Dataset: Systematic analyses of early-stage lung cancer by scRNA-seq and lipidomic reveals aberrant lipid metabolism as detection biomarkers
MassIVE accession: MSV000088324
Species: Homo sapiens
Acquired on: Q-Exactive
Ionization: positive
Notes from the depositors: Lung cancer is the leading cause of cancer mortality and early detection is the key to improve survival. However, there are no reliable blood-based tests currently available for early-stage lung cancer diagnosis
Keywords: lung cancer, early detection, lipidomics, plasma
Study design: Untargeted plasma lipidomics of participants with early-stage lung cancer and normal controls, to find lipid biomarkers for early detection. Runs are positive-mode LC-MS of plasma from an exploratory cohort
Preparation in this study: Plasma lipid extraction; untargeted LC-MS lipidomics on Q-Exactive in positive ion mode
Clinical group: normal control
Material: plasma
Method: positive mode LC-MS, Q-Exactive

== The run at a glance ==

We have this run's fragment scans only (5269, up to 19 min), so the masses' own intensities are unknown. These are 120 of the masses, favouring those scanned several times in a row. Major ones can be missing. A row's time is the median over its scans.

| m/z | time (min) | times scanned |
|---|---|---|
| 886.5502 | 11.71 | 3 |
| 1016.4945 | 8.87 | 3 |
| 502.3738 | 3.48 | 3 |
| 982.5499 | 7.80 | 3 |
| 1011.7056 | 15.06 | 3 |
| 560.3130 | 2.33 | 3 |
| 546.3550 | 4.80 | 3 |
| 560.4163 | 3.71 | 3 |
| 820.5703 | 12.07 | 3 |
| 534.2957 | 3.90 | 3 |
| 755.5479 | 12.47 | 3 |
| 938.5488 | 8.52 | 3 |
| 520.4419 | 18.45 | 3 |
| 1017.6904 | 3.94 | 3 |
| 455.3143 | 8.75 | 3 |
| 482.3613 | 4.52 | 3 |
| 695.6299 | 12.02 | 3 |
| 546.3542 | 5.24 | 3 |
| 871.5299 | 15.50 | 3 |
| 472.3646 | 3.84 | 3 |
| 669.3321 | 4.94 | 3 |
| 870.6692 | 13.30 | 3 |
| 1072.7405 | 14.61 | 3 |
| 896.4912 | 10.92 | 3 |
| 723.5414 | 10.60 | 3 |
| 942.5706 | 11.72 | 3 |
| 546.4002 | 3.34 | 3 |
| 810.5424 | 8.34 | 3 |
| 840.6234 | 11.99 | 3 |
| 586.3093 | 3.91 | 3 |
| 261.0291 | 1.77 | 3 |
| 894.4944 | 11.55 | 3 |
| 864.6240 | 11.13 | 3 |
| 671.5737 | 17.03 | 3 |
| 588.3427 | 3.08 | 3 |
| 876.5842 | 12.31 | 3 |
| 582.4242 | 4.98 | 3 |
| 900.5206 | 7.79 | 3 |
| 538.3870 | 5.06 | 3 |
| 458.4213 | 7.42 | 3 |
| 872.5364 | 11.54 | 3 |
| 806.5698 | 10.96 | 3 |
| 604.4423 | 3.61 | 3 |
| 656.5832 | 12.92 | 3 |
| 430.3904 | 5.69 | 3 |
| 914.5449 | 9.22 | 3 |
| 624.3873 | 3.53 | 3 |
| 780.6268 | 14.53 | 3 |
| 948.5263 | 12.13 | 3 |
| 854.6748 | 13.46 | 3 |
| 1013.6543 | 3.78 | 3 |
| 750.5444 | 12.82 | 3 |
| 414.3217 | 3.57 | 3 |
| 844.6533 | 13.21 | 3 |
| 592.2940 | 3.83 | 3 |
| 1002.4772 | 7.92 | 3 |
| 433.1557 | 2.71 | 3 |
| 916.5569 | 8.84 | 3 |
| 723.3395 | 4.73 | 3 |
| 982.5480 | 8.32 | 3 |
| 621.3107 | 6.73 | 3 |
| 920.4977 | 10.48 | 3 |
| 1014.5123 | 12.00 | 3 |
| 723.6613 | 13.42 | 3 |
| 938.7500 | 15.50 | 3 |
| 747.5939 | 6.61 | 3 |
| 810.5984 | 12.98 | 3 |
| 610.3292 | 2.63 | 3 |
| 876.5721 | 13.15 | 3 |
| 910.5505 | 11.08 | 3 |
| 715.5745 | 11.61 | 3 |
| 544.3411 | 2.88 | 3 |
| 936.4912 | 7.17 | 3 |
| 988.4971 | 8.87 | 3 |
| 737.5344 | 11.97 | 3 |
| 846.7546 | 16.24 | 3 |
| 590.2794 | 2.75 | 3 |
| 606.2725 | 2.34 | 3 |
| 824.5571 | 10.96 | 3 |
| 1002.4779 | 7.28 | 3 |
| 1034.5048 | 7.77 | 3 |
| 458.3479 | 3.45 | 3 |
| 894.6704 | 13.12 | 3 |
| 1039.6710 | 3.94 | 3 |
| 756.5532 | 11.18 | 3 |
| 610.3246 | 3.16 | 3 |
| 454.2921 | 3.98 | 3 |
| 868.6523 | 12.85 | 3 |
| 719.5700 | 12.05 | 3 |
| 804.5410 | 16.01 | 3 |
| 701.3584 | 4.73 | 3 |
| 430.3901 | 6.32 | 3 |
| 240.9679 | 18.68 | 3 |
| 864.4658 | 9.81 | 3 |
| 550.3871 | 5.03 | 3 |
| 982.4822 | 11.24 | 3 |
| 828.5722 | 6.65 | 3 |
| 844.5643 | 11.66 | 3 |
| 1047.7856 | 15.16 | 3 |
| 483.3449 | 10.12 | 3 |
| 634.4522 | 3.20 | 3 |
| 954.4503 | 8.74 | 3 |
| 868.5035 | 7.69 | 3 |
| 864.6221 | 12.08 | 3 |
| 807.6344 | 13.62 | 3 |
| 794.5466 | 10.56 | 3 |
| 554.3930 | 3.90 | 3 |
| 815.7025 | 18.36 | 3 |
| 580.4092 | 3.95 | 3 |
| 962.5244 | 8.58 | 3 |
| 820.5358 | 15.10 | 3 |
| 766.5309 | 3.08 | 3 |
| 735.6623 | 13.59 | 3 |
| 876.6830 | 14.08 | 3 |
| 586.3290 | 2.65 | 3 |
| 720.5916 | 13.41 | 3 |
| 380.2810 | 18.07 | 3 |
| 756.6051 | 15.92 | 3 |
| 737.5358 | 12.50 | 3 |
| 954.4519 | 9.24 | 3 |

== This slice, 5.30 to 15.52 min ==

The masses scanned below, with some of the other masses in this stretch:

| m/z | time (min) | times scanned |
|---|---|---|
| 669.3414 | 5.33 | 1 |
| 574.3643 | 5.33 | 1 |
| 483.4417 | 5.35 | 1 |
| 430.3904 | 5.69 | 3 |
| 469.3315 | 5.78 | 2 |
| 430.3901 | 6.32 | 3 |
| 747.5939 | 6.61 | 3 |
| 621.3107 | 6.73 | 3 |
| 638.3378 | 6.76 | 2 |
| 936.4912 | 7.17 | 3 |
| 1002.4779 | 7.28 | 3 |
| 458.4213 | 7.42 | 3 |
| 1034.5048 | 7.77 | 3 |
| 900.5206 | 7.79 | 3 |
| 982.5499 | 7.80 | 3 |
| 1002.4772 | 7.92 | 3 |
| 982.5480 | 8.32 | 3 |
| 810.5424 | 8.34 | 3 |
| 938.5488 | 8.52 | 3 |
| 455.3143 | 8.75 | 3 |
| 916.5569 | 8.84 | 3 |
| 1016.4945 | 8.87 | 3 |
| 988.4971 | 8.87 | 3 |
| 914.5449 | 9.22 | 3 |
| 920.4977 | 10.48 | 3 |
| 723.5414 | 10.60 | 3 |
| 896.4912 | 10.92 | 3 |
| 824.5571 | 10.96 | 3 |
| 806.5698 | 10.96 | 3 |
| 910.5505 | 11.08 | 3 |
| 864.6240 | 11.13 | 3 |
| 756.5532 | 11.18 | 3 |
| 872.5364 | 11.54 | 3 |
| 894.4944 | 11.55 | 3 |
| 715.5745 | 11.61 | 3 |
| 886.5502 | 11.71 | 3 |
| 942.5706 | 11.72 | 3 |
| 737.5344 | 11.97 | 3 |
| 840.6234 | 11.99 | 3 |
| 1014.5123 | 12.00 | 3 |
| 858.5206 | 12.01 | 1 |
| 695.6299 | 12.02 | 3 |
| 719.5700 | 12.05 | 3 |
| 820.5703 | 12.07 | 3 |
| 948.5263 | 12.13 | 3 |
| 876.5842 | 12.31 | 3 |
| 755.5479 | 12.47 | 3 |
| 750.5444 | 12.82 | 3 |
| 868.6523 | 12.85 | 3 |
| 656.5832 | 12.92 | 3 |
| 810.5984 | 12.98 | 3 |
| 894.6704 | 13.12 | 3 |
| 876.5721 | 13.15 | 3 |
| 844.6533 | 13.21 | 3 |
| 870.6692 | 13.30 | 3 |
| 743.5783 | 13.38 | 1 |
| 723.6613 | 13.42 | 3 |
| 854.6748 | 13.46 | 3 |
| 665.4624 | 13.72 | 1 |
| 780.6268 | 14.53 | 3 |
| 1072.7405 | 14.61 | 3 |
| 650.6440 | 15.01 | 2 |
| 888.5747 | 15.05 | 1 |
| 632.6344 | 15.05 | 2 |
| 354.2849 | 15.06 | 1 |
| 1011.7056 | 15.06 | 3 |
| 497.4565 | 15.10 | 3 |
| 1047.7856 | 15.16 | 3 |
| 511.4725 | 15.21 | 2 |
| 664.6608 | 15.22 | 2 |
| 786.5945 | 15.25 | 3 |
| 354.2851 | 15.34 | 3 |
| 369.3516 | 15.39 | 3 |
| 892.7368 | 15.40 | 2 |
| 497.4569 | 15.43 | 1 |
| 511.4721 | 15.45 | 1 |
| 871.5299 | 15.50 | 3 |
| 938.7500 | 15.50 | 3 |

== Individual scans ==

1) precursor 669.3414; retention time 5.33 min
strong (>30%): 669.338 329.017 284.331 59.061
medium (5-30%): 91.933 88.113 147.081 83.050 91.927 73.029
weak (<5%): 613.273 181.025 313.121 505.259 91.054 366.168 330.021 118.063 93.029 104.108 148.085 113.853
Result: Fragments with one fitting formula: 88.113 C5H14N+, 73.029 C3H5O2+, 59.061 C2H7N2+.

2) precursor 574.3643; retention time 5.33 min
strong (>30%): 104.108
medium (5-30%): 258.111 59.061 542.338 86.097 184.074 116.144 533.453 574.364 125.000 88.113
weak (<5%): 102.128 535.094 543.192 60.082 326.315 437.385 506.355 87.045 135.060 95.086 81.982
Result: Tentative composition C28H58KNO6P+.
Peak formulas, by exact mass: 86.097 = C5H12N+ | 88.113 = C5H14N+ | 102.128 = C6H16N+ | 104.108 = C5H14NO+ | 116.144 = C7H18N+ | 542.338 = C27H54KNO5P+ loss of CH4O | 574.364 = C28H58KNO6P+ precursor

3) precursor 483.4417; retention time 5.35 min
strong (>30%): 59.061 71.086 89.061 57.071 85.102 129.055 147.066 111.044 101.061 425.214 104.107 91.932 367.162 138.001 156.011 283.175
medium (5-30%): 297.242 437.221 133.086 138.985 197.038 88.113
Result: Tentative composition C30H59O4+. Likely class: Fatty Acyls.
Peak formulas, by exact mass: 57.071 = C4H9+ | 71.086 = C5H11+ | 85.102 = C6H13+ | 101.061 = C5H9O2+ | 111.044 = C6H7O2+ | 129.055 = C6H9O3+ | 147.066 = C6H11O4+ | 297.242 = C18H33O3+

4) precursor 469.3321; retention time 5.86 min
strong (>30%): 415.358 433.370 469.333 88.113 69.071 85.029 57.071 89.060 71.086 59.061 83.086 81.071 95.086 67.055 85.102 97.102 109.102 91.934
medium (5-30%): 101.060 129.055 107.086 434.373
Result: Fragments with one fitting formula: 109.102 C8H13+, 107.086 C8H11+, 97.102 C7H13+, 95.086 C7H11+, 89.060 C4H9O2+, 88.113 C5H14N+, 85.102 C6H13+, 85.029 C4H5O2+, 83.086 C6H11+, 81.071 C6H9+, 71.086 C5H11+, 69.071 C5H9+, 67.055 C5H7+, 59.061 C2H7N2+, 57.071 C4H9+. Commonly read as 89.060 (polyethylene glycol unit), though other structures fit.

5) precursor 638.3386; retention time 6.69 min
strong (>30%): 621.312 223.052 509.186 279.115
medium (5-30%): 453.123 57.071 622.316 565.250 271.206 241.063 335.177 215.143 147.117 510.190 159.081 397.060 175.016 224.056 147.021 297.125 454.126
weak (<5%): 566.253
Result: [M+NH4]+ of C33H50O7P2; best candidate, uncertain: CC(C)(C)c1ccc(OP2OCC3(CO2)COP(=O)(Oc2ccc(C(C)(C)C)cc2C(C)(C)C)OC3)c(C(C)(C)C)c1.
Peak formulas, by exact mass: 57.071 = C4H9+ | 147.021 = C5H8O3P+ | 147.117 = C11H15+ | 159.081 = C11H11O+ | 175.016 = C6H8O4P+ | 215.143 = C15H19O+ | 241.063 = C11H14O4P+ | 271.206 = C19H27O+ | 297.125 = C15H22O4P+ | 397.060 = C17H19O7P2+ | 453.123 = C21H27O7P2+ | 509.186 = C25H35O7P2+ | 565.250 = C29H43O7P2+ loss of C4H11N | 621.312 = C33H51O7P2+ loss of NH3
Chance of each structure for C33H50O7P2 [M+NH4]+: CC(C)(C)c1ccc(OP2OCC3(CO2)COP(=O)(Oc2ccc(C(C)(C)C)cc2C(C)(C)C)OC3)c(C(C)(C)C)c1: 55% | not listed: 45%

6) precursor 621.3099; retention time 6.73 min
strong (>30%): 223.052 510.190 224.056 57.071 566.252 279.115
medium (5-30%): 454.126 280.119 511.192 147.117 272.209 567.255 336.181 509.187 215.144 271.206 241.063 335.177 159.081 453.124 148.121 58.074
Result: Comes out with scan 5, and together they fit one molecule, C33H50O7P2, as [M+NH4]+ there and [M+H]+ here. So this ion is probably C33H51O7P2+.
Peak formulas, by exact mass: 57.071 = C4H9+ | 147.117 = C11H15+ | 159.081 = C11H11O+ | 215.144 = C15H19O+ | 241.063 = C11H14O4P+ | 271.206 = C19H27O+ | 453.124 = C21H27O7P2+ | 509.187 = C25H35O7P2+

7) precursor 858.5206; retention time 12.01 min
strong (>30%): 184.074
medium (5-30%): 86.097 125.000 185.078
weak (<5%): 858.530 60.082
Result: Tentative composition C46H78NNaO10P+. Another ion of the same compound would help confirm this.
Peak formulas, by exact mass: 86.097 = C5H12N+ | 858.530 = C46H78NNaO10P+ precursor

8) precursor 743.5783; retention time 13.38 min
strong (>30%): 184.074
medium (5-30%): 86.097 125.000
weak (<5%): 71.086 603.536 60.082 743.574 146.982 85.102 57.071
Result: Tentatively the lipid PC O-34:3 (C42H80NO7P, [M+H]+). The selected precursor is its M+1 isotope peak.

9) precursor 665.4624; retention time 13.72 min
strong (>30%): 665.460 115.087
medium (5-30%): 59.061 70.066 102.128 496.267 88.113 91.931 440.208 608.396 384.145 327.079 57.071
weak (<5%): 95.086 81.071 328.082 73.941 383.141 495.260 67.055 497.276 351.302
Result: Fragments with one fitting formula: 115.087 C5H11N2O+, 102.128 C6H16N+, 95.086 C7H11+, 88.113 C5H14N+, 81.071 C6H9+, 70.066 C4H8N+, 67.055 C5H7+, 59.061 C2H7N2+, 57.071 C4H9+. Commonly read as 70.066 (proline immonium), though other structures fit.

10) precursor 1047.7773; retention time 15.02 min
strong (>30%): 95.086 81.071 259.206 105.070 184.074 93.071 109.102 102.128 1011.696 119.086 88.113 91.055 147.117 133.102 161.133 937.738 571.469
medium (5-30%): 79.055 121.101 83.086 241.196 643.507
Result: Fragments with one fitting formula: 161.133 C12H17+, 133.102 C10H13+, 121.101 C9H13+, 119.086 C9H11+, 109.102 C8H13+, 105.070 C8H9+, 102.128 C6H16N+, 95.086 C7H11+, 93.071 C7H9+, 91.055 C7H7+, 88.113 C5H14N+, 83.086 C6H11+, 81.071 C6H9+, 79.055 C6H7+. Commonly read as 91.055 (benzyl or tropylium), though other structures fit.

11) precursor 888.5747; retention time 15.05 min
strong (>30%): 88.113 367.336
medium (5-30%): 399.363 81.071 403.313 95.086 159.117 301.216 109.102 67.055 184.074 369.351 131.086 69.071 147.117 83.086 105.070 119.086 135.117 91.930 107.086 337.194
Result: Fragments with one fitting formula: 147.117 C11H15+, 135.117 C10H15+, 131.086 C10H11+, 119.086 C9H11+, 109.102 C8H13+, 107.086 C8H11+, 105.070 C8H9+, 95.086 C7H11+, 88.113 C5H14N+, 83.086 C6H11+, 81.071 C6H9+, 69.071 C5H9+, 67.055 C5H7+.

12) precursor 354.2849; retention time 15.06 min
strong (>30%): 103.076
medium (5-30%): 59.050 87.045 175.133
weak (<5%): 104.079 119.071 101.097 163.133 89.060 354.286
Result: C17H40NO6+; most likely C17H36O6 as [M+NH4]+. No structure assigned. Likely class: Organooxygen compounds.
Peak formulas, by exact mass: 59.050 = C3H7O+ | 87.045 = C4H7O2+ | 103.076 = C5H11O2+ | 175.133 = C9H19O3+ | 354.286 = C17H40NO6+ precursor
Chance of each structure for C17H36O6 [M+NH4]+: CCCCOCCOCCOCOCCOCCOCCCC: 42% | not listed: 58%

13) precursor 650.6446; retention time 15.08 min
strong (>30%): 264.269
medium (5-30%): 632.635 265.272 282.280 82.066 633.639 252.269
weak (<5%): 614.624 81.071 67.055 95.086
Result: The fragments point to ceramide: Cer 18:1;O2/24:0, C42H83NO3, [M+H]+.
Peak formulas, by exact mass: 82.066 = C5H8N+ | 252.269 = C17H34N+ | 264.269 = C18H34N+ | 282.280 = C18H36NO+ | 614.624 = C42H80NO+ loss of 2 H2O | 632.635 = C42H82NO2+ loss of H2O

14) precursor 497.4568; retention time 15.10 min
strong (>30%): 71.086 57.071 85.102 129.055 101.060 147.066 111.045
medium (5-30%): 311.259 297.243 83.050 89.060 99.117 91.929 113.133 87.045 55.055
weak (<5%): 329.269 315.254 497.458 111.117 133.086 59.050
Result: The ion is C31H61O4+. Likely class: Fatty Acyls.
Peak formulas, by exact mass: 55.055 = C4H7+ | 57.071 = C4H9+ | 71.086 = C5H11+ | 83.050 = C5H7O+ | 85.102 = C6H13+ | 87.045 = C4H7O2+ | 99.117 = C7H15+ | 101.060 = C5H9O2+ | 111.045 = C6H7O2+ | 113.133 = C8H17+ | 129.055 = C6H9O3+ | 147.066 = C6H11O4+ | 297.243 = C18H33O3+ | 311.259 = C19H35O3+ | 497.458 = C31H61O4+ precursor

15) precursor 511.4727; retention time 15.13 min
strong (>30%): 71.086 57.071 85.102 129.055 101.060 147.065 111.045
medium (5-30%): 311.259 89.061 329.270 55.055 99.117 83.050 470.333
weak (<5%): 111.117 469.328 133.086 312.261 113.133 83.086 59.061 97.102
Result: The ion is C32H63O4+. Likely class: Fatty Acyls.
Peak formulas, by exact mass: 55.055 = C4H7+ | 57.071 = C4H9+ | 71.086 = C5H11+ | 83.050 = C5H7O+ | 85.102 = C6H13+ | 99.117 = C7H15+ | 101.060 = C5H9O2+ | 111.045 = C6H7O2+ | 129.055 = C6H9O3+ | 147.065 = C6H11O4+ | 311.259 = C19H35O3+ | 329.270 = C19H37O4+

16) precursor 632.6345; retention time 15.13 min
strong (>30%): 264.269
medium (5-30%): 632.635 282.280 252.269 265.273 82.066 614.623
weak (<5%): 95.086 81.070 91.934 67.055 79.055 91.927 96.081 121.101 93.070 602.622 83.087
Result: Appears at about the same time as scan 13, and together they fit one molecule, C42H83NO3, as [M+H]+ there and [M+H-H2O]+ here. So this ion is probably C42H82NO2+.
Peak formulas, by exact mass: 82.066 = C5H8N+ | 252.269 = C17H34N+ | 264.269 = C18H34N+ | 282.280 = C18H36NO+ | 614.623 = C42H80NO+ loss of H2O | 632.635 = C42H82NO2+ precursor

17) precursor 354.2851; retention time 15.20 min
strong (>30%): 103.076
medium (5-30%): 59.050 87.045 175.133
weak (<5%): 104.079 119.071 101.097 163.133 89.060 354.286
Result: C17H40NO6+; most likely C17H36O6 as [M+NH4]+. No structure assigned. Likely class: Organooxygen compounds.
Peak formulas, by exact mass: 59.050 = C3H7O+ | 87.045 = C4H7O2+ | 103.076 = C5H11O2+ | 175.133 = C9H19O3+ | 354.286 = C17H40NO6+ precursor
Chance of each structure for C17H36O6 [M+NH4]+: CCCCOCCOCCOCOCCOCCOCCCC: 42% | not listed: 58%

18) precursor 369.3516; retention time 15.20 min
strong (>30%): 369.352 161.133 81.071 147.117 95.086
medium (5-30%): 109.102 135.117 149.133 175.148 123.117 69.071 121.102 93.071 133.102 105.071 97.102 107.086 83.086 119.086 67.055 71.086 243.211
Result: The ion is C27H45+. Likely class: Steroids and steroid derivatives.
Peak formulas, by exact mass: 67.055 = C5H7+ | 69.071 = C5H9+ | 71.086 = C5H11+ | 81.071 = C6H9+ | 83.086 = C6H11+ | 93.071 = C7H9+ | 95.086 = C7H11+ | 97.102 = C7H13+ | 105.071 = C8H9+ | 107.086 = C8H11+ | 109.102 = C8H13+ | 119.086 = C9H11+ | 121.102 = C9H13+ | 123.117 = C9H15+ | 133.102 = C10H13+ | 135.117 = C10H15+ | 147.117 = C11H15+ | 149.133 = C11H17+ | 161.133 = C12H17+ | 175.148 = C13H19+ | 243.211 = C18H27+ | 369.352 = C27H45+ precursor

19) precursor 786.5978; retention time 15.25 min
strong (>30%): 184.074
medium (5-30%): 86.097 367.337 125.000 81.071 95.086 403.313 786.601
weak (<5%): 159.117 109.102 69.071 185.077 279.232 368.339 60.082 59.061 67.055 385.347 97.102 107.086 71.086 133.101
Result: PC 36:2, C44H84NO8P, [M+H]+; phosphatidylcholine by its class-specific fragments.
Peak formulas, by exact mass: 81.071 = C6H9+ | 86.097 = C5H12N+ | 95.086 = C7H11+ | 125.000 = C2H6O4P+ | 159.117 = C12H15+ | 367.337 = C27H43+ | 786.601 = C44H85NO8P+ precursor

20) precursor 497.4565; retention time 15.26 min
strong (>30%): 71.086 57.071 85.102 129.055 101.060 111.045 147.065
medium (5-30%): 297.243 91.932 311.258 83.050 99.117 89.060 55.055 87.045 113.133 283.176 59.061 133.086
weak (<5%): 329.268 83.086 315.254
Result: The ion is C31H61O4+. Likely class: Fatty Acyls.
Peak formulas, by exact mass: 55.055 = C4H7+ | 57.071 = C4H9+ | 71.086 = C5H11+ | 83.050 = C5H7O+ | 85.102 = C6H13+ | 87.045 = C4H7O2+ | 99.117 = C7H15+ | 101.060 = C5H9O2+ | 111.045 = C6H7O2+ | 113.133 = C8H17+ | 129.055 = C6H9O3+ | 147.065 = C6H11O4+ | 297.243 = C18H33O3+ | 311.258 = C19H35O3+

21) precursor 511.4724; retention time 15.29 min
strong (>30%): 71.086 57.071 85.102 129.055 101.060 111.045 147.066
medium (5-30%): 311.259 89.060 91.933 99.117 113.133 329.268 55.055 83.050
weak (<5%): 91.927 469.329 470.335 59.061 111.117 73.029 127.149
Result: The ion is C32H63O4+. Likely class: Fatty Acyls.
Peak formulas, by exact mass: 55.055 = C4H7+ | 57.071 = C4H9+ | 71.086 = C5H11+ | 83.050 = C5H7O+ | 85.102 = C6H13+ | 99.117 = C7H15+ | 101.060 = C5H9O2+ | 111.045 = C6H7O2+ | 113.133 = C8H17+ | 129.055 = C6H9O3+ | 147.066 = C6H11O4+ | 311.259 = C19H35O3+ | 329.268 = C19H37O4+

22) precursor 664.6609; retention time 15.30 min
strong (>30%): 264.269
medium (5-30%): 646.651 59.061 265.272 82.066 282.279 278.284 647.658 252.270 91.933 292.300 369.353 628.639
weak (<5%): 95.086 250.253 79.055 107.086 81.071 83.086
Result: [M+H]+ of Cer 18:1;O2/25:0, C43H85NO3 (rule-based lipid annotation). Double-bond positions are not determined.
Peak formulas, by exact mass: 82.066 = C5H8N+ | 95.086 = C7H11+ | 250.253 = C17H32N+ | 252.270 = C17H34N+ | 264.269 = C18H34N+ | 278.284 = C19H36N+ | 282.279 = C18H36NO+ | 292.300 = C20H38N+ | 628.639 = C43H82NO+ loss of 2 H2O | 646.651 = C43H84NO2+ loss of H2O

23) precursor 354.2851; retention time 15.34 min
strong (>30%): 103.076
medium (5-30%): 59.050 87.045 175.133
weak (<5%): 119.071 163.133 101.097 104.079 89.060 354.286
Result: C17H40NO6+; most likely C17H36O6 as [M+NH4]+. No structure assigned. Likely class: Organooxygen compounds.
Peak formulas, by exact mass: 59.050 = C3H7O+ | 87.045 = C4H7O2+ | 103.076 = C5H11O2+ | 175.133 = C9H19O3+ | 354.286 = C17H40NO6+ precursor
Chance of each structure for C17H36O6 [M+NH4]+: CCCCOCCOCCOCOCCOCCOCCCC: 42% | not listed: 58%

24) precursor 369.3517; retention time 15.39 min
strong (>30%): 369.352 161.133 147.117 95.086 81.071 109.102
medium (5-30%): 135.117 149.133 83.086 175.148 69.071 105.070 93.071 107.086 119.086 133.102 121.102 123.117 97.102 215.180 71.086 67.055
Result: The ion is C27H45+. Likely class: Steroids and steroid derivatives.
Peak formulas, by exact mass: 67.055 = C5H7+ | 69.071 = C5H9+ | 71.086 = C5H11+ | 81.071 = C6H9+ | 83.086 = C6H11+ | 93.071 = C7H9+ | 95.086 = C7H11+ | 97.102 = C7H13+ | 105.070 = C8H9+ | 107.086 = C8H11+ | 109.102 = C8H13+ | 119.086 = C9H11+ | 121.102 = C9H13+ | 123.117 = C9H15+ | 133.102 = C10H13+ | 135.117 = C10H15+ | 147.117 = C11H15+ | 149.133 = C11H17+ | 161.133 = C12H17+ | 175.148 = C13H19+ | 215.180 = C16H23+ | 369.352 = C27H45+ precursor

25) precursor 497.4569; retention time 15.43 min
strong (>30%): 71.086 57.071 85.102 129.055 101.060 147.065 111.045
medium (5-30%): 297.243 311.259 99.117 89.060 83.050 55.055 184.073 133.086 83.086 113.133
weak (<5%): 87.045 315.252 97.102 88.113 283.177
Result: The ion is C31H61O4+. Likely class: Fatty Acyls.
Peak formulas, by exact mass: 55.055 = C4H7+ | 57.071 = C4H9+ | 71.086 = C5H11+ | 83.050 = C5H7O+ | 83.086 = C6H11+ | 85.102 = C6H13+ | 99.117 = C7H15+ | 101.060 = C5H9O2+ | 111.045 = C6H7O2+ | 113.133 = C8H17+ | 129.055 = C6H9O3+ | 147.065 = C6H11O4+ | 297.243 = C18H33O3+ | 311.259 = C19H35O3+

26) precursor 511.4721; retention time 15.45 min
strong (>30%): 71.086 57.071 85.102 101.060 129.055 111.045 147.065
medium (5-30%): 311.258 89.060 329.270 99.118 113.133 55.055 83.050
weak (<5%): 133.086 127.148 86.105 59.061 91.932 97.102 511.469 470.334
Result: The ion is C32H63O4+. Likely class: Fatty Acyls.
Peak formulas, by exact mass: 55.055 = C4H7+ | 57.071 = C4H9+ | 71.086 = C5H11+ | 83.050 = C5H7O+ | 85.102 = C6H13+ | 99.118 = C7H15+ | 101.060 = C5H9O2+ | 111.045 = C6H7O2+ | 113.133 = C8H17+ | 129.055 = C6H9O3+ | 147.065 = C6H11O4+ | 311.258 = C19H35O3+ | 329.270 = C19H37O4+ | 511.469 = C32H63O4+ precursor

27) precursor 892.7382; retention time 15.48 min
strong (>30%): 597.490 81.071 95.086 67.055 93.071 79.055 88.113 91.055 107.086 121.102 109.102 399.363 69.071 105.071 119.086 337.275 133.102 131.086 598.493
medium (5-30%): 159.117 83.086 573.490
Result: The ion is C57H98NO6+. Likely class: Glycerolipids.
Peak formulas, by exact mass: 67.055 = C5H7+ | 69.071 = C5H9+ | 79.055 = C6H7+ | 81.071 = C6H9+ | 83.086 = C6H11+ | 91.055 = C7H7+ | 93.071 = C7H9+ | 95.086 = C7H11+ | 105.071 = C8H9+ | 107.086 = C8H11+ | 109.102 = C8H13+ | 119.086 = C9H11+ | 121.102 = C9H13+ | 131.086 = C10H11+ | 133.102 = C10H13+ | 159.117 = C12H15+ | 337.275 = C21H37O3+ | 399.363 = C28H47O+ | 573.490 = C37H65O4+ | 597.490 = C39H65O4+

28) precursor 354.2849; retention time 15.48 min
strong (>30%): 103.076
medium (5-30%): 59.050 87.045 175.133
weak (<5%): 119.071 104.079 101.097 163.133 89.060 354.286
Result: C17H40NO6+; most likely C17H36O6 as [M+NH4]+. No structure assigned. Likely class: Organooxygen compounds.
Peak formulas, by exact mass: 59.050 = C3H7O+ | 87.045 = C4H7O2+ | 103.076 = C5H11O2+ | 175.133 = C9H19O3+ | 354.286 = C17H40NO6+ precursor
Chance of each structure for C17H36O6 [M+NH4]+: CCCCOCCOCCOCOCCOCCOCCCC: 42% | not listed: 58%

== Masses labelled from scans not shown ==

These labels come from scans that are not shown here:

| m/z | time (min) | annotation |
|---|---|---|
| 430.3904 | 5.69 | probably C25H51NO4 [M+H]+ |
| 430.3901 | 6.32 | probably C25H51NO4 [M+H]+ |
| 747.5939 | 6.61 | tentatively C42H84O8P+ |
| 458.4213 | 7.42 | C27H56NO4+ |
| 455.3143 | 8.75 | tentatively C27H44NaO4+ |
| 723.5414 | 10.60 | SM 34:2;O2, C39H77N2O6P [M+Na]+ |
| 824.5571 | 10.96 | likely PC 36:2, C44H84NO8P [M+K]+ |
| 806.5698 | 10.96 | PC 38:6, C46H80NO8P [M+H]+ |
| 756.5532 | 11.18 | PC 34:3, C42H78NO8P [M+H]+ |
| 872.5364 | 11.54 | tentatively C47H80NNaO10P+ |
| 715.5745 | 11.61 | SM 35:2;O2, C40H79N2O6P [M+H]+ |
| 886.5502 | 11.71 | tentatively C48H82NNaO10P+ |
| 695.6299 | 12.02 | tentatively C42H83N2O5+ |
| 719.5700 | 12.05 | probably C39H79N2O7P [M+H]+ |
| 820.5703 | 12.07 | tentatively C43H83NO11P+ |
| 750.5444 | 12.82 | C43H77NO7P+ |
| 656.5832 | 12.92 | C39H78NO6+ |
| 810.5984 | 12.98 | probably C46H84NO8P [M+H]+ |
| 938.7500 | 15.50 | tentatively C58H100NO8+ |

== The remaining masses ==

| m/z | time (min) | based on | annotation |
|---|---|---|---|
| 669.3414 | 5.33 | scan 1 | not assigned |
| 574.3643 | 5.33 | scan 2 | tentatively C28H58KNO6P+ |
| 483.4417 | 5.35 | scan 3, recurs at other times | tentatively C30H59O4+ (perhaps background, or a peak's tail) |
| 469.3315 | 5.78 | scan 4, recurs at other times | not assigned (perhaps background, or a peak's tail) |
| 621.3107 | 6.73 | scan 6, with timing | probably [M+H]+ of the molecule that gives 638.3378 (C33H50O7P2), usually a lab contaminant |
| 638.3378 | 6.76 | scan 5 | tentatively CC(C)(C)c1ccc(OP2OCC3(CO2)COP(=O)(Oc2ccc(C(C)(C)C)cc2C(C)(C)C)OC3)c(C(C)(C)C)c1, C33H50O7P2 [M+NH4]+, usually a lab contaminant |
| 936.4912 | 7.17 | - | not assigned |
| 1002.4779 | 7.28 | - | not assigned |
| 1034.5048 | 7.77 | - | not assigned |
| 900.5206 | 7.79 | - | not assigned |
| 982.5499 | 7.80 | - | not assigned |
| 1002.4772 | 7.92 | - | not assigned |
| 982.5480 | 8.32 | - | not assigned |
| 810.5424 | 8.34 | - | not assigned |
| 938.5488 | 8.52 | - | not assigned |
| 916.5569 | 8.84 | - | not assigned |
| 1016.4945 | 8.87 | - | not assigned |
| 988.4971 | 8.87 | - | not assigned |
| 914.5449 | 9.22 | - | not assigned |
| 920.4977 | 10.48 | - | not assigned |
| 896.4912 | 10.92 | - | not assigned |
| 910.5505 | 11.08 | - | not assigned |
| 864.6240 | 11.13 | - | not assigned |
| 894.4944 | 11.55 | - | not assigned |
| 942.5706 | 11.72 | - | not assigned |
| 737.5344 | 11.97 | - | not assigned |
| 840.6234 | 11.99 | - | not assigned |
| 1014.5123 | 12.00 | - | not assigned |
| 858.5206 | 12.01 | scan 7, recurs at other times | tentatively C46H78NNaO10P+ (perhaps background, or a peak's tail) |
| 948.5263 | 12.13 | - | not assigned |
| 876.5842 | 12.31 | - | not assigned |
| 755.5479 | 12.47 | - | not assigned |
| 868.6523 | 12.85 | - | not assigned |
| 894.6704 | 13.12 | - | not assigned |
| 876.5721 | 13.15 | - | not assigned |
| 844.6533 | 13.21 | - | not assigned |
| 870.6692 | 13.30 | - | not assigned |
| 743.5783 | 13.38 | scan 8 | perhaps an isotope peak of C42H81NO7P+ |
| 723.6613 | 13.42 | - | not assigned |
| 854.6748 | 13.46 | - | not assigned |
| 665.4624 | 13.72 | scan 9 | not assigned |
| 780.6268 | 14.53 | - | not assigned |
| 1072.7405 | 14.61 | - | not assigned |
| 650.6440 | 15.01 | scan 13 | Cer 18:1;O2/24:0, C42H83NO3 [M+H]+ |
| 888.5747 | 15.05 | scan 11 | not assigned |
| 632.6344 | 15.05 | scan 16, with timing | probably [M+H-H2O]+ of the molecule that gives 650.6440 (Cer 18:1;O2/24:0) |
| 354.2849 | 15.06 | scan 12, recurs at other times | probably C17H36O6 [M+NH4]+ (perhaps background, or a peak's tail) |
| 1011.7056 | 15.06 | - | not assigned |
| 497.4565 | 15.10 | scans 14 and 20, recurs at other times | C31H61O4+ (perhaps background, or a peak's tail) |
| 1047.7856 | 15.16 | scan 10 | not assigned |
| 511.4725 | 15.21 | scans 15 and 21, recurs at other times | C32H63O4+ (perhaps background, or a peak's tail) |
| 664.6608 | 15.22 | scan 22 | Cer 18:1;O2/25:0, C43H85NO3 [M+H]+ |
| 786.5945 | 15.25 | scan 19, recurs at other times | PC 36:2, C44H84NO8P [M+H]+ (perhaps background, or a peak's tail) |
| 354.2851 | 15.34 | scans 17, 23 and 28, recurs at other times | probably C17H36O6 [M+NH4]+ (perhaps background, or a peak's tail) |
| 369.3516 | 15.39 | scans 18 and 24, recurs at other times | C27H45+ (perhaps background, or a peak's tail) |
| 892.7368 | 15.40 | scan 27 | C57H98NO6+ |
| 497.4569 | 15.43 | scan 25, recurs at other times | C31H61O4+ (perhaps background, or a peak's tail) |
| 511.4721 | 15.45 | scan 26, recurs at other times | C32H63O4+ (perhaps background, or a peak's tail) |
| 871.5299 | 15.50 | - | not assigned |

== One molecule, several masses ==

- At 6.76 min, 2 masses probably come from one molecule, tentatively CC(C)(C)c1ccc(OP2OCC3(CO2)COP(=O)(Oc2ccc(C(C)(C)C)cc2C(C)(C)C)OC3)c(C(C)(C)C)c1 (C33H50O7P2), usually a lab contaminant: 638.3378 [M+NH4]+ and 621.3107 [M+H]+.
- At 15.01 min, 2 masses probably come from one molecule, Cer 18:1;O2/24:0 (C42H83NO3): 650.6440 [M+H]+ and 632.6344 [M+H-H2O]+.